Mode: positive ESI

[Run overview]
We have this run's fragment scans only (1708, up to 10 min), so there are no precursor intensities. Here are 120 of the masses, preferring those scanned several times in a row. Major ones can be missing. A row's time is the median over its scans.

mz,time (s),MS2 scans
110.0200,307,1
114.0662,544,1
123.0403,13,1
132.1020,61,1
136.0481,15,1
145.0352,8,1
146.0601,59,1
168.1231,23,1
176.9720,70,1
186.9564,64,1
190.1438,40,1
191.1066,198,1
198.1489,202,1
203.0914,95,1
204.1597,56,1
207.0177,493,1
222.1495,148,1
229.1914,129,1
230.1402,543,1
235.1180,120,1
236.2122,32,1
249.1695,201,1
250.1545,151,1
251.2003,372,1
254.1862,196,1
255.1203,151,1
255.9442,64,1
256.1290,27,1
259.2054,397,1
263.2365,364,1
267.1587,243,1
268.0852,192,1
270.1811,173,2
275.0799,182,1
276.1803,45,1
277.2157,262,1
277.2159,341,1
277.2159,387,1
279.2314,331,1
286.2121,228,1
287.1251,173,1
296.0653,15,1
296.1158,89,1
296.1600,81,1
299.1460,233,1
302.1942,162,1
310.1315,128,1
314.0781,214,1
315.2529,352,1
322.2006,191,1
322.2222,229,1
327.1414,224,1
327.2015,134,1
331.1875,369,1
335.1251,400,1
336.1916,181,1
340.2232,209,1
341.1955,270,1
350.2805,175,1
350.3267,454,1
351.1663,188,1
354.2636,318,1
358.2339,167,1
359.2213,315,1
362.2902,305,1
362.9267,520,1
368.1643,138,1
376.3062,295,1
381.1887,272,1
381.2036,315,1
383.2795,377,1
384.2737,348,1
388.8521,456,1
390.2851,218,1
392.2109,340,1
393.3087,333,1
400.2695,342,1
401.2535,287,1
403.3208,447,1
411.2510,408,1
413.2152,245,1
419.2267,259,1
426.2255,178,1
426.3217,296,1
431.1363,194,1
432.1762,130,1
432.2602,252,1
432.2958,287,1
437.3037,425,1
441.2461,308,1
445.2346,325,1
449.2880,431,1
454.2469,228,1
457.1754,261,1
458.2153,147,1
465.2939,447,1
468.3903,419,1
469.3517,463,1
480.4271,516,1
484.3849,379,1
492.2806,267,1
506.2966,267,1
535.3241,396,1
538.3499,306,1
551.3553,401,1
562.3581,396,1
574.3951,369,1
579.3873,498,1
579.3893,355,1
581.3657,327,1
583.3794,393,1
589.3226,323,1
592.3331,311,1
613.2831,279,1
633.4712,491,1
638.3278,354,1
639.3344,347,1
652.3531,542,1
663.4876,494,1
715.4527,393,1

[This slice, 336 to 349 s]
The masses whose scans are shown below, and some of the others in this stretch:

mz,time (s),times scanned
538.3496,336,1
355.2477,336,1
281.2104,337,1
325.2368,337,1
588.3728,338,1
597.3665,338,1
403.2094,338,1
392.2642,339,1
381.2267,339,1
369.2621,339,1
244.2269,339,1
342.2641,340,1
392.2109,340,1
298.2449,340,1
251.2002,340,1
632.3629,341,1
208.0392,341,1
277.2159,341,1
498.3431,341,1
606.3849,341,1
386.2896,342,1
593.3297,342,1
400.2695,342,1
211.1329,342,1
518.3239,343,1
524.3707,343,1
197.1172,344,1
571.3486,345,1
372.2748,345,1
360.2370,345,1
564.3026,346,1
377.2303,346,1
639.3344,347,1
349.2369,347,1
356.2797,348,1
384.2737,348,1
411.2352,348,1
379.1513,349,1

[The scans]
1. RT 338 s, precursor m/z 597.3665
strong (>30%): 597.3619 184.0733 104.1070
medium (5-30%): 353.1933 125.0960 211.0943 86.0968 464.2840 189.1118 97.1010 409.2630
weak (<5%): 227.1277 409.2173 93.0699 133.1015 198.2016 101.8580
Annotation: By mass alone: 133.1015 C10H13+, 104.1070 C5H14NO+, 97.1010 C7H13+, 93.0699 C7H9+, 86.0968 C5H12N+.

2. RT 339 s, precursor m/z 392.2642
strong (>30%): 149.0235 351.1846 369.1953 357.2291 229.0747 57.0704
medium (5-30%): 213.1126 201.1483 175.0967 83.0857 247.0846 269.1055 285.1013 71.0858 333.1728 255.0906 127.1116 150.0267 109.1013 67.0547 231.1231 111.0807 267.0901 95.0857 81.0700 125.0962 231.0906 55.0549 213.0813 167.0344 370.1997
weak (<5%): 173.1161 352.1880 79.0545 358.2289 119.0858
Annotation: Losses from the precursor: H2O + NH3 to 357.2291. By mass alone: 125.0962 C8H13O+, 111.0807 C7H11O+, 109.1013 C8H13+, 95.0857 C7H11+, 83.0857 C6H11+, 81.0700 C6H9+, 71.0858 C5H11+, 67.0547 C5H7+, 57.0704 C4H9+, 55.0549 C4H7+.

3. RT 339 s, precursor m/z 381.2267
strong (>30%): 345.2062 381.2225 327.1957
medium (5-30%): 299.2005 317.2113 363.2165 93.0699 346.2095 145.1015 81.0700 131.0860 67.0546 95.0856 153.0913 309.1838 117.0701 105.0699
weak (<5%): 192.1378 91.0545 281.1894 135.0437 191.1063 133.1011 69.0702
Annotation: Formula only (level 4): ion C21H33O6+; adduct uncertain.
Annotated peaks:
67.0546 C5H7+
69.0702 C5H9+
81.0700 C6H9+
91.0545 C7H7+
93.0699 C7H9+
95.0856 C7H11+
105.0699 C8H9+
117.0701 C9H9+
131.0860 C10H11+
133.1011 C10H13+
135.0437 C8H7O2+
145.1015 C11H13+
153.0913 C9H13O2+
191.1063 C12H15O2+
281.1894 C20H25O+
299.2005 C20H27O2+
309.1838 C21H25O2+
317.2113 C20H29O3+ (loss of CH2O2 + H2O)
327.1957 C21H27O3+ (loss of 3 H2O)
345.2062 C21H29O4+ (loss of 2 H2O)
363.2165 C21H31O5+ (loss of H2O)

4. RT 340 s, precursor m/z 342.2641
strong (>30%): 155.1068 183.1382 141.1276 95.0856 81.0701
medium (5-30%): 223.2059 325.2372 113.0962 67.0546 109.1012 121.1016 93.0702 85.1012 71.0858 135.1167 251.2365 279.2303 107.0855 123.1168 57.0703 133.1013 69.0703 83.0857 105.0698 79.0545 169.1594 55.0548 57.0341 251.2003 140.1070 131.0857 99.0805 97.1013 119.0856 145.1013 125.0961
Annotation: Ion formula probably C19H36NO4+. This ion alone may not settle the call. (p = 0.80).
Annotated peaks:
55.0548 C4H7+
57.0341 C3H5O+
57.0703 C4H9+
67.0546 C5H7+
69.0703 C5H9+
71.0858 C5H11+
79.0545 C6H7+
81.0701 C6H9+
83.0857 C6H11+
85.1012 C6H13+
93.0702 C7H9+
95.0856 C7H11+
97.1013 C7H13+
99.0805 C6H11O+
105.0698 C8H9+
107.0855 C8H11+
109.1012 C8H13+
113.0962 C7H13O+
119.0856 C9H11+
121.1016 C9H13+
123.1168 C9H15+
125.0961 C8H13O+
131.0857 C10H11+
133.1013 C10H13+
135.1167 C10H15+
140.1070 C8H14NO+
141.1276 C9H17O+
145.1013 C11H13+
155.1068 C9H15O2+
169.1594 C11H21O+
183.1382 C11H19O2+
223.2059 C15H27O+
251.2003 C16H27O2+ (loss of C3H9NO2)
251.2365 C17H31O+ (loss of C2H5NO3)
325.2372 C19H33O4+ (loss of NH3)

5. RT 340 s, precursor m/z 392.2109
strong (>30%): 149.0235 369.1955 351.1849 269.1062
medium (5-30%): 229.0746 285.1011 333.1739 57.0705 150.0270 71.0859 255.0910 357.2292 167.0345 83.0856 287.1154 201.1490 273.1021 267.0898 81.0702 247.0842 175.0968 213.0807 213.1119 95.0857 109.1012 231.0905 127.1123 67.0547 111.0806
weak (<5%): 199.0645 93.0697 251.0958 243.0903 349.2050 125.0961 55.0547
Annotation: By mass alone: 127.1123 C8H15O+, 111.0806 C7H11O+, 109.1012 C8H13+, 95.0857 C7H11+, 83.0856 C6H11+, 81.0702 C6H9+, 71.0859 C5H11+, 67.0547 C5H7+, 57.0705 C4H9+.

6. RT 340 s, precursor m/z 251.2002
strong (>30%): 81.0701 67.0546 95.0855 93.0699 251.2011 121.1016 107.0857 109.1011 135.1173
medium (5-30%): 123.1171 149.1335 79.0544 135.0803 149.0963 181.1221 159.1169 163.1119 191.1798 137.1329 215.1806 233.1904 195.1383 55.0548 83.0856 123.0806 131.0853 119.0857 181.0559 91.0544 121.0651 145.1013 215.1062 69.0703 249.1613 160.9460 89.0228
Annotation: Composition C16H27O2+; not identified further. (p = 1.00). Likely class: Fatty Acyls.
Annotated peaks:
55.0548 C4H7+
67.0546 C5H7+
69.0703 C5H9+
79.0544 C6H7+
81.0701 C6H9+
83.0856 C6H11+
91.0544 C7H7+
93.0699 C7H9+
95.0855 C7H11+
107.0857 C8H11+
109.1011 C8H13+
119.0857 C9H11+
121.0651 C8H9O+
121.1016 C9H13+
123.0806 C8H11O+
123.1171 C9H15+
131.0853 C10H11+
135.0803 C9H11O+
135.1173 C10H15+
137.1329 C10H17+
149.0963 C10H13O+
149.1335 C11H17+
163.1119 C11H15O+ (loss of C5H12O)
181.1221 C11H17O2+ (loss of C5H10)
191.1798 C14H23+ (loss of C2H4O2)
195.1383 C12H19O2+ (loss of C4H8)
215.1806 C16H23+ (loss of 2 H2O)
233.1904 C16H25O+ (loss of H2O)
251.2011 precursor

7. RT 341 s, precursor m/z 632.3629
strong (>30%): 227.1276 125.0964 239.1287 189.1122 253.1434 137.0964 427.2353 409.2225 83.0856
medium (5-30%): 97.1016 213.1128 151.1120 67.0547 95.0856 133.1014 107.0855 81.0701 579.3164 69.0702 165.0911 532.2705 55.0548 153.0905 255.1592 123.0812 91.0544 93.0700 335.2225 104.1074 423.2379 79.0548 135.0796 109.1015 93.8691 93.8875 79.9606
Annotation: Tentative formulas, best first: C31H54NO12+, score 0.54. Under C31H54NO12+: assigned ions: 579.3164 C31H47O10+, 427.2353 C22H35O8+, 423.2379 C23H35O7+, 409.2225 C22H33O7+, 335.2225 C20H31O4+, 255.1592 C14H23O4+, 253.1434 C14H21O4+, 239.1287 C13H19O4+, 227.1276 C12H19O4+, 213.1128 C11H17O4+, 189.1122 C9H17O4+, 165.0911 C10H13O2+, 153.0905 C9H13O2+, 151.1120 C10H15O+, 137.0964 C9H13O+, 135.0796 C9H11O+, 133.1014 C10H13+, 125.0964 C8H13O+, 123.0812 C8H11O+, 109.1015 C8H13+, 107.0855 C8H11+, 97.1016 C7H13+, 95.0856 C7H11+, 93.0700 C7H9+, 91.0544 C7H7+, 83.0856 C6H11+, 81.0701 C6H9+, 79.0548 C6H7+, 69.0702 C5H9+, 67.0547 C5H7+, 55.0548 C4H7+.

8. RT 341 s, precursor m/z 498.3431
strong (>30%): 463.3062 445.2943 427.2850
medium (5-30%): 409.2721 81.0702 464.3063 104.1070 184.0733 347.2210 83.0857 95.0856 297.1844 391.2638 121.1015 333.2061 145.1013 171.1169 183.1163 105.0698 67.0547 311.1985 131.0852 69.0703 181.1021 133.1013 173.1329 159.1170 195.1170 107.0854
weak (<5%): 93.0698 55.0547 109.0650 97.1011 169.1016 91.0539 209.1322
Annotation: Ion C27H48NO7+, likely [M+NH4]+ of C27H44O7; structure open. (p = 0.76).
Possible structures for C27H44O7 [M+NH4]+ (probability):
25S-Inokosterone, CC(CO)CCC(O)C(C)(O)C1CCC2(O)C3=CC(=O)C4CC(O)C(O)CC4(C)C3CCC12C (18%)
Ecdysterone, CC(C)(O)CCC(O)C(C)(O)C1CCC2(O)C3=CC(=O)C4CC(O)C(O)CC4(C)C3CCC12C (11%)
CC(O)(CC(O)C(C)(C)O)CC1CCC2(O)C3=CC(=O)C4CC(O)C(O)CC4(C)C3CCC12C (6%)
Pterosterone, CC(C)C(O)CC(O)C(C)(O)C1CCC2(O)C3=CC(=O)C4CC(O)C(O)CC4(C)C3CCC12C (5%)
22-deoxy-20,21-dihydroxyecdysone, CC(C)(O)CCCC(O)(CO)C1CCC2(O)C3=CC(=O)C4CC(O)C(O)CC4(C)C3CCC12C (4%)
not listed (56%)
Annotated peaks:
55.0547 C4H7+
67.0547 C5H7+
69.0703 C5H9+
81.0702 C6H9+
83.0857 C6H11+
91.0539 C7H7+
93.0698 C7H9+
95.0856 C7H11+
97.1011 C7H13+
105.0698 C8H9+
107.0854 C8H11+
109.0650 C7H9O+
121.1015 C9H13+
131.0852 C10H11+
133.1013 C10H13+
145.1013 C11H13+
159.1170 C12H15+
169.1016 C13H13+
171.1169 C13H15+
173.1329 C13H17+
181.1021 C14H13+
183.1163 C14H15+
195.1170 C15H15+
209.1322 C16H17+
409.2721 C27H37O3+
427.2850 C27H39O4+
445.2943 C27H41O5+ (loss of 2 H2O + NH3)
463.3062 C27H43O6+ (loss of H2O + NH3)

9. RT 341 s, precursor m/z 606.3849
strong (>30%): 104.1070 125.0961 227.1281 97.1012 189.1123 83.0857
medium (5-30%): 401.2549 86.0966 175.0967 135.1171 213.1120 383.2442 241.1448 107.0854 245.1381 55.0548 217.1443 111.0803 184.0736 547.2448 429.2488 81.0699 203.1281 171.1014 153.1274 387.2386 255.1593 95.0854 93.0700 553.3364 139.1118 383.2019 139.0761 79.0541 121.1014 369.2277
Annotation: Composition C30H56NO11+; not identified further. (p = 1.00).
Annotated peaks:
55.0548 C4H7+
79.0541 C6H7+
81.0699 C6H9+
83.0857 C6H11+
93.0700 C7H9+
95.0854 C7H11+
97.1012 C7H13+
107.0854 C8H11+
111.0803 C7H11O+
121.1014 C9H13+
125.0961 C8H13O+
135.1171 C10H15+
139.0761 C8H11O2+
139.1118 C9H15O+
153.1274 C10H17O+
171.1014 C9H15O3+
175.0967 C8H15O4+
189.1123 C9H17O4+
203.1281 C10H19O4+
213.1120 C11H17O4+
217.1443 C11H21O4+
227.1281 C12H19O4+
241.1448 C13H21O4+
245.1381 C12H21O5+
255.1593 C14H23O4+
369.2277 C20H33O6+
383.2442 C21H35O6+
387.2386 C20H35O7+
401.2549 C21H37O7+
429.2488 C22H37O8+
553.3364 C30H49O9+ (loss of 2 H2O + NH3)

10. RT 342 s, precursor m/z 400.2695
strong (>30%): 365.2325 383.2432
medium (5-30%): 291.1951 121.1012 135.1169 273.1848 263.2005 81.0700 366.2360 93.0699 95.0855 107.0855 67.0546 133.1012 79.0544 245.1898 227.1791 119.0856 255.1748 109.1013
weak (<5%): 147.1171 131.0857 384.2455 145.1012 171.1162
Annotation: Ion C21H38NO6+, likely [M+NH4]+ of C21H34O6; structure open. (p = 0.95).
Annotated peaks:
67.0546 C5H7+
79.0544 C6H7+
81.0700 C6H9+
93.0699 C7H9+
95.0855 C7H11+
107.0855 C8H11+
109.1013 C8H13+
119.0856 C9H11+
121.1012 C9H13+
131.0857 C10H11+
133.1012 C10H13+
135.1169 C10H15+
145.1012 C11H13+
147.1171 C11H15+
171.1162 C13H15+
255.1748 C18H23O+
263.2005 C17H27O2+
273.1848 C18H25O2+
291.1951 C18H27O3+
365.2325 C21H33O5+ (loss of H2O + NH3)
383.2432 C21H35O6+ (loss of NH3)

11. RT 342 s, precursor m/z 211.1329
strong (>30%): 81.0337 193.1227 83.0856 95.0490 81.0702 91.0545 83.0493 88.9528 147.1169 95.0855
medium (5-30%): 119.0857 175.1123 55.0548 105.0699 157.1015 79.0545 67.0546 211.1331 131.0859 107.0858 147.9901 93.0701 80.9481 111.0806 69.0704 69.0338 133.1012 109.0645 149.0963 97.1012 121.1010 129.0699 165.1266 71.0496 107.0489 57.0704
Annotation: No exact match. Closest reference: Dodecanedioic acid, O=C(O)CCCCCCCCCCC(=O)O ([M+H-H2O]+ 213.1485), shifted by -2.0157 (-H2). Ion formula C12H19O3+. The link is tentative.
Annotated peaks:
55.0548 C4H7+
57.0704 C4H9+
67.0546 C5H7+
69.0338 C4H5O+
69.0704 C5H9+
71.0496 C4H7O+
79.0545 C6H7+
81.0337 C5H5O+
81.0702 C6H9+
83.0493 C5H7O+
83.0856 C6H11+
91.0545 C7H7+
93.0701 C7H9+
95.0490 C6H7O+
95.0855 C7H11+
97.1012 C7H13+
105.0699 C8H9+
107.0858 C8H11+
109.0645 C7H9O+
111.0806 C7H11O+
119.0857 C9H11+ (loss of C3H8O3)
121.1010 C9H13+ (loss of C3H6O3)
129.0699 C10H9+
131.0859 C10H11+
133.1012 C10H13+ (loss of C2H6O3)
147.1169 C11H15+ (loss of CH2O2 + H2O)
149.0963 C10H13O+ (loss of C2H6O2)
157.1015 C12H13+ (loss of 3 H2O)
165.1266 C11H17O+ (loss of CH2O2)
211.1331 precursor

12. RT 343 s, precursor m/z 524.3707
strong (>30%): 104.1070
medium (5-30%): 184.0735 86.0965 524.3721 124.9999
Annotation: Composition C26H55NO7P+; not identified further. (p = 1.00). Likely class: Glycerophospholipids.
Annotated peaks:
86.0965 C5H12N+
104.1070 C5H14NO+
124.9999 C2H6O4P+
184.0735 C5H15NO4P+
524.3721 precursor

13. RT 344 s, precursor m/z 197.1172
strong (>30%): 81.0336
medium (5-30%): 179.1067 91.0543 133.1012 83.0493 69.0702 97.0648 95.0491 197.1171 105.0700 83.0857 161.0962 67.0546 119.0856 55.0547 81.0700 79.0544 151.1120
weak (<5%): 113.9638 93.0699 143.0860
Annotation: Ion C11H17O3+, likely [M+H]+ of C11H16O3; structure open. (p = 0.96).
Possible structures for C11H16O3 [M+H]+ (probability):
7-(furan-2-yl)heptanoic acid, O=C(O)CCCCCCc1ccco1 (in silico) (15%)
not listed (85%)
Annotated peaks:
55.0547 C4H7+
67.0546 C5H7+
69.0702 C5H9+
79.0544 C6H7+
81.0336 C5H5O+
81.0700 C6H9+
83.0493 C5H7O+
83.0857 C6H11+
91.0543 C7H7+
93.0699 C7H9+
95.0491 C6H7O+
97.0648 C6H9O+
105.0700 C8H9+ (loss of C3H8O3)
119.0856 C9H11+ (loss of C2H6O3)
133.1012 C10H13+ (loss of CH2O2 + H2O)
143.0860 C11H11+ (loss of 3 H2O)
151.1120 C10H15O+ (loss of CH2O2)
161.0962 C11H13O+ (loss of 2 H2O)
179.1067 C11H15O2+ (loss of H2O)
197.1171 precursor

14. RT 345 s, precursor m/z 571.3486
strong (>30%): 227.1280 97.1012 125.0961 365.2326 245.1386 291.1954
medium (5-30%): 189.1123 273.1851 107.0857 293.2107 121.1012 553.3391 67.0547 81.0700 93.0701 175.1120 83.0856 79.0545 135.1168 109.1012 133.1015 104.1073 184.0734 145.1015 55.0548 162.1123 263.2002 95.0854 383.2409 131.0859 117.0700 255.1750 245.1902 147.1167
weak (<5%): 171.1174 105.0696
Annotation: Ion C31H47N4O6+, likely [M+H]+ of C31H46N4O6; structure open. (p = 0.74).
Possible structures for C31H46N4O6 [M+H]+ (probability):
CC(C)CCC(C)C1CCC2C3CCC(=NNc4ccc([N+](=O)[O-])cc4[N+](=O)[O-])C(C)(CCC(=O)O)C3CCC12C (39%)
not listed (61%)
Annotated peaks:
55.0548 C4H7+
67.0547 C5H7+
79.0545 C6H7+
81.0700 C6H9+
83.0856 C6H11+
93.0701 C7H9+
95.0854 C7H11+
97.1012 C7H13+
104.1073 C5H14NO+
105.0696 C8H9+
107.0857 C8H11+
109.1012 C8H13+
117.0700 C9H9+
121.1012 C9H13+
125.0961 C8H13O+
131.0859 C10H11+
133.1015 C10H13+
135.1168 C10H15+
145.1015 C11H13+
147.1167 C11H15+
162.1123 C7H16NO3+
171.1174 C13H15+
175.1120 C12H15O+
189.1123 C9H17O4+
227.1280 C12H19O4+
245.1902 C17H25O+
255.1750 C18H23O+
263.2002 C17H27O2+
273.1851 C18H25O2+
291.1954 C18H27O3+
293.2107 C18H29O3+
553.3391 C31H45N4O5+ (loss of H2O)

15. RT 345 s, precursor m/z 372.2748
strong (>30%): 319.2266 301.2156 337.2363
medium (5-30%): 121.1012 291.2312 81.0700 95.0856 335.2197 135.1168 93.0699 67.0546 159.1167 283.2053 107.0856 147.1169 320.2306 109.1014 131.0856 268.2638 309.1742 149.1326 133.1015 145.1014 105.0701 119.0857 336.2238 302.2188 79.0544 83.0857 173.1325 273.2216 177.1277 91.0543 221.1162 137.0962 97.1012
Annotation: Ion C20H38NO5+, likely [M+NH4]+ of C20H34O5; structure open. (p = 0.97).
Annotated peaks:
67.0546 C5H7+
79.0544 C6H7+
81.0700 C6H9+
83.0857 C6H11+
91.0543 C7H7+
93.0699 C7H9+
95.0856 C7H11+
97.1012 C7H13+
105.0701 C8H9+
107.0856 C8H11+
109.1014 C8H13+
119.0857 C9H11+
121.1012 C9H13+
131.0856 C10H11+
133.1015 C10H13+
135.1168 C10H15+
137.0962 C9H13O+
145.1014 C11H13+
147.1169 C11H15+
149.1326 C11H17+
159.1167 C12H15+
173.1325 C13H17+
177.1277 C12H17O+
268.2638 C17H34NO+
273.2216 C19H29O+
283.2053 C20H27O+
291.2312 C19H31O2+
301.2156 C20H29O2+
319.2266 C20H31O3+ (loss of 2 H2O + NH3)
337.2363 C20H33O4+ (loss of H2O + NH3)

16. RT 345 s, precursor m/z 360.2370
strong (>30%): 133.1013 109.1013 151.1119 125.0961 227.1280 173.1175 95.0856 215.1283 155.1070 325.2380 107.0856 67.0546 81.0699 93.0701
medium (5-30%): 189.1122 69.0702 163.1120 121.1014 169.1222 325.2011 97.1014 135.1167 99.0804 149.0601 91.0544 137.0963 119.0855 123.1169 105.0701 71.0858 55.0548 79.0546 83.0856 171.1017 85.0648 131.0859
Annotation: Composition C18H34NO6+; not identified further. (p = 0.96).
Annotated peaks:
55.0548 C4H7+
67.0546 C5H7+
69.0702 C5H9+
71.0858 C5H11+
79.0546 C6H7+
81.0699 C6H9+
83.0856 C6H11+
85.0648 C5H9O+
91.0544 C7H7+
93.0701 C7H9+
95.0856 C7H11+
97.1014 C7H13+
99.0804 C6H11O+
105.0701 C8H9+
107.0856 C8H11+
109.1013 C8H13+
119.0855 C9H11+
121.1014 C9H13+
123.1169 C9H15+
125.0961 C8H13O+
131.0859 C10H11+
133.1013 C10H13+
135.1167 C10H15+
137.0963 C9H13O+
149.0601 C9H9O2+
151.1119 C10H15O+
155.1070 C9H15O2+
163.1120 C11H15O+
169.1222 C10H17O2+
171.1017 C9H15O3+
173.1175 C9H17O3+
189.1122 C9H17O4+
215.1283 C11H19O4+
227.1280 C12H19O4+
325.2011 C18H29O5+ (loss of H2O + NH3)

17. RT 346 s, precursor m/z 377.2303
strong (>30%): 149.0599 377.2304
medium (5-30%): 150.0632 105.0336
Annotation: Appears at about the same time as scan 15, and together they fit one molecule, C20H34O5, as [M+NH4]+ there and [M+Na]+ here. That would make the ion C20H34NaO5+.
Annotated peaks:
105.0336 C7H5O+
149.0599 C9H9O2+
377.2304 precursor

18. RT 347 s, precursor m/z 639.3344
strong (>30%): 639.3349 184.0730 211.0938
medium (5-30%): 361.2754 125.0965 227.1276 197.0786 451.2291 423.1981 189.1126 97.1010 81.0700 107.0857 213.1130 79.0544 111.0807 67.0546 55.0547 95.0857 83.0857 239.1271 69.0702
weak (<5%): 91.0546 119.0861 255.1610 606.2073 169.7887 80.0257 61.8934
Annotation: By mass alone: 125.0965 C8H13O+, 119.0861 C9H11+, 111.0807 C7H11O+, 107.0857 C8H11+, 97.1010 C7H13+, 95.0857 C7H11+, 91.0546 C7H7+, 83.0857 C6H11+, 81.0700 C6H9+, 79.0544 C6H7+, 69.0702 C5H9+, 67.0546 C5H7+, 55.0547 C4H7+. Tentative formulas, best first: C31H52NaO12+, score 0.20.

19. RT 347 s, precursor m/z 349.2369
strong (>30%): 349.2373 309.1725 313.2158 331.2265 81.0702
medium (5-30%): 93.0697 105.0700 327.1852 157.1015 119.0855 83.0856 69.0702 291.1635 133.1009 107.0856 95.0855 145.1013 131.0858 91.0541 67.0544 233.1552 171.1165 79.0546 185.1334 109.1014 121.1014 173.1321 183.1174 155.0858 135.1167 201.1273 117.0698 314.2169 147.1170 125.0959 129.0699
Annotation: Composition C21H33O4+; not identified further. (p = 1.00).
Annotated peaks:
67.0544 C5H7+
69.0702 C5H9+
79.0546 C6H7+
81.0702 C6H9+
83.0856 C6H11+
91.0541 C7H7+
93.0697 C7H9+
95.0855 C7H11+
105.0700 C8H9+
107.0856 C8H11+
109.1014 C8H13+
117.0698 C9H9+
119.0855 C9H11+
121.1014 C9H13+
125.0959 C8H13O+
129.0699 C10H9+
131.0858 C10H11+
133.1009 C10H13+
135.1167 C10H15+
145.1013 C11H13+
147.1170 C11H15+
155.0858 C12H11+
157.1015 C12H13+
171.1165 C13H15+
173.1321 C13H17+
183.1174 C14H15+
185.1334 C14H17+
201.1273 C14H17O+
313.2158 C21H29O2+ (loss of 2 H2O)
331.2265 C21H31O3+ (loss of H2O)
349.2373 precursor

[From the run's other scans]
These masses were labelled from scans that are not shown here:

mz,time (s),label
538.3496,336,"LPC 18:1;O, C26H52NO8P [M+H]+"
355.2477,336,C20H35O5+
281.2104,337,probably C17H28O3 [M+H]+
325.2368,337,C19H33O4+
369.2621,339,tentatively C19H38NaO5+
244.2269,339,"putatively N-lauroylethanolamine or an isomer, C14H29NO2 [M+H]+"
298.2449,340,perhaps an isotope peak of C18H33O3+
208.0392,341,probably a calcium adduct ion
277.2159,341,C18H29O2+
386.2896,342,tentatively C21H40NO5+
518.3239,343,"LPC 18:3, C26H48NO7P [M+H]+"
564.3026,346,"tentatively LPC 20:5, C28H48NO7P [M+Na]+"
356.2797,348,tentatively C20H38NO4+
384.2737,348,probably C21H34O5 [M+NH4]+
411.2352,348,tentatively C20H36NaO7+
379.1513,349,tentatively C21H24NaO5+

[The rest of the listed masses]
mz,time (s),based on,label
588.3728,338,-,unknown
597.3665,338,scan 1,unknown
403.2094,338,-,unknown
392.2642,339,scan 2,unknown
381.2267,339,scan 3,C21H33O6+
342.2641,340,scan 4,tentatively C19H36NO4+
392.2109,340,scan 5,unknown
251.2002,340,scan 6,C16H27O2+
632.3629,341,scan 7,unknown
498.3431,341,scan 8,probably C27H44O7 [M+NH4]+
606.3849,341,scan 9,C30H56NO11+
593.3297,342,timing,probably [M+Na]+ of the molecule that gives 571.3486 (C31H46N4O6)
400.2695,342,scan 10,probably C21H34O6 [M+NH4]+
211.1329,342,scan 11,C12H19O3+
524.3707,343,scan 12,C26H55NO7P+
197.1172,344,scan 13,probably C11H16O3 [M+H]+
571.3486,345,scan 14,probably C31H46N4O6 [M+H]+
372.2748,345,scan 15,probably C20H34O5 [M+NH4]+
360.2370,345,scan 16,C18H34NO6+
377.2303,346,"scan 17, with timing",probably [M+Na]+ of the molecule that gives 372.2748 (C20H34O5)
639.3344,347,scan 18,unknown
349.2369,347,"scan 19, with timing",probably [M+H-H2O]+ of the molecule that gives 384.2737 (C21H34O5)

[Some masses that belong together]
- At 345 s, 2 masses probably come from one molecule, C31H46N4O6: 571.3486 [M+H]+ and 593.3297 [M+Na]+.
- At 345 s, 2 masses probably come from one molecule, C20H34O5: 372.2748 [M+NH4]+ and 377.2303 [M+Na]+.
- At 348 s, 2 masses probably come from one molecule, C21H34O5: 384.2737 [M+NH4]+ and 349.2369 [M+H-H2O]+.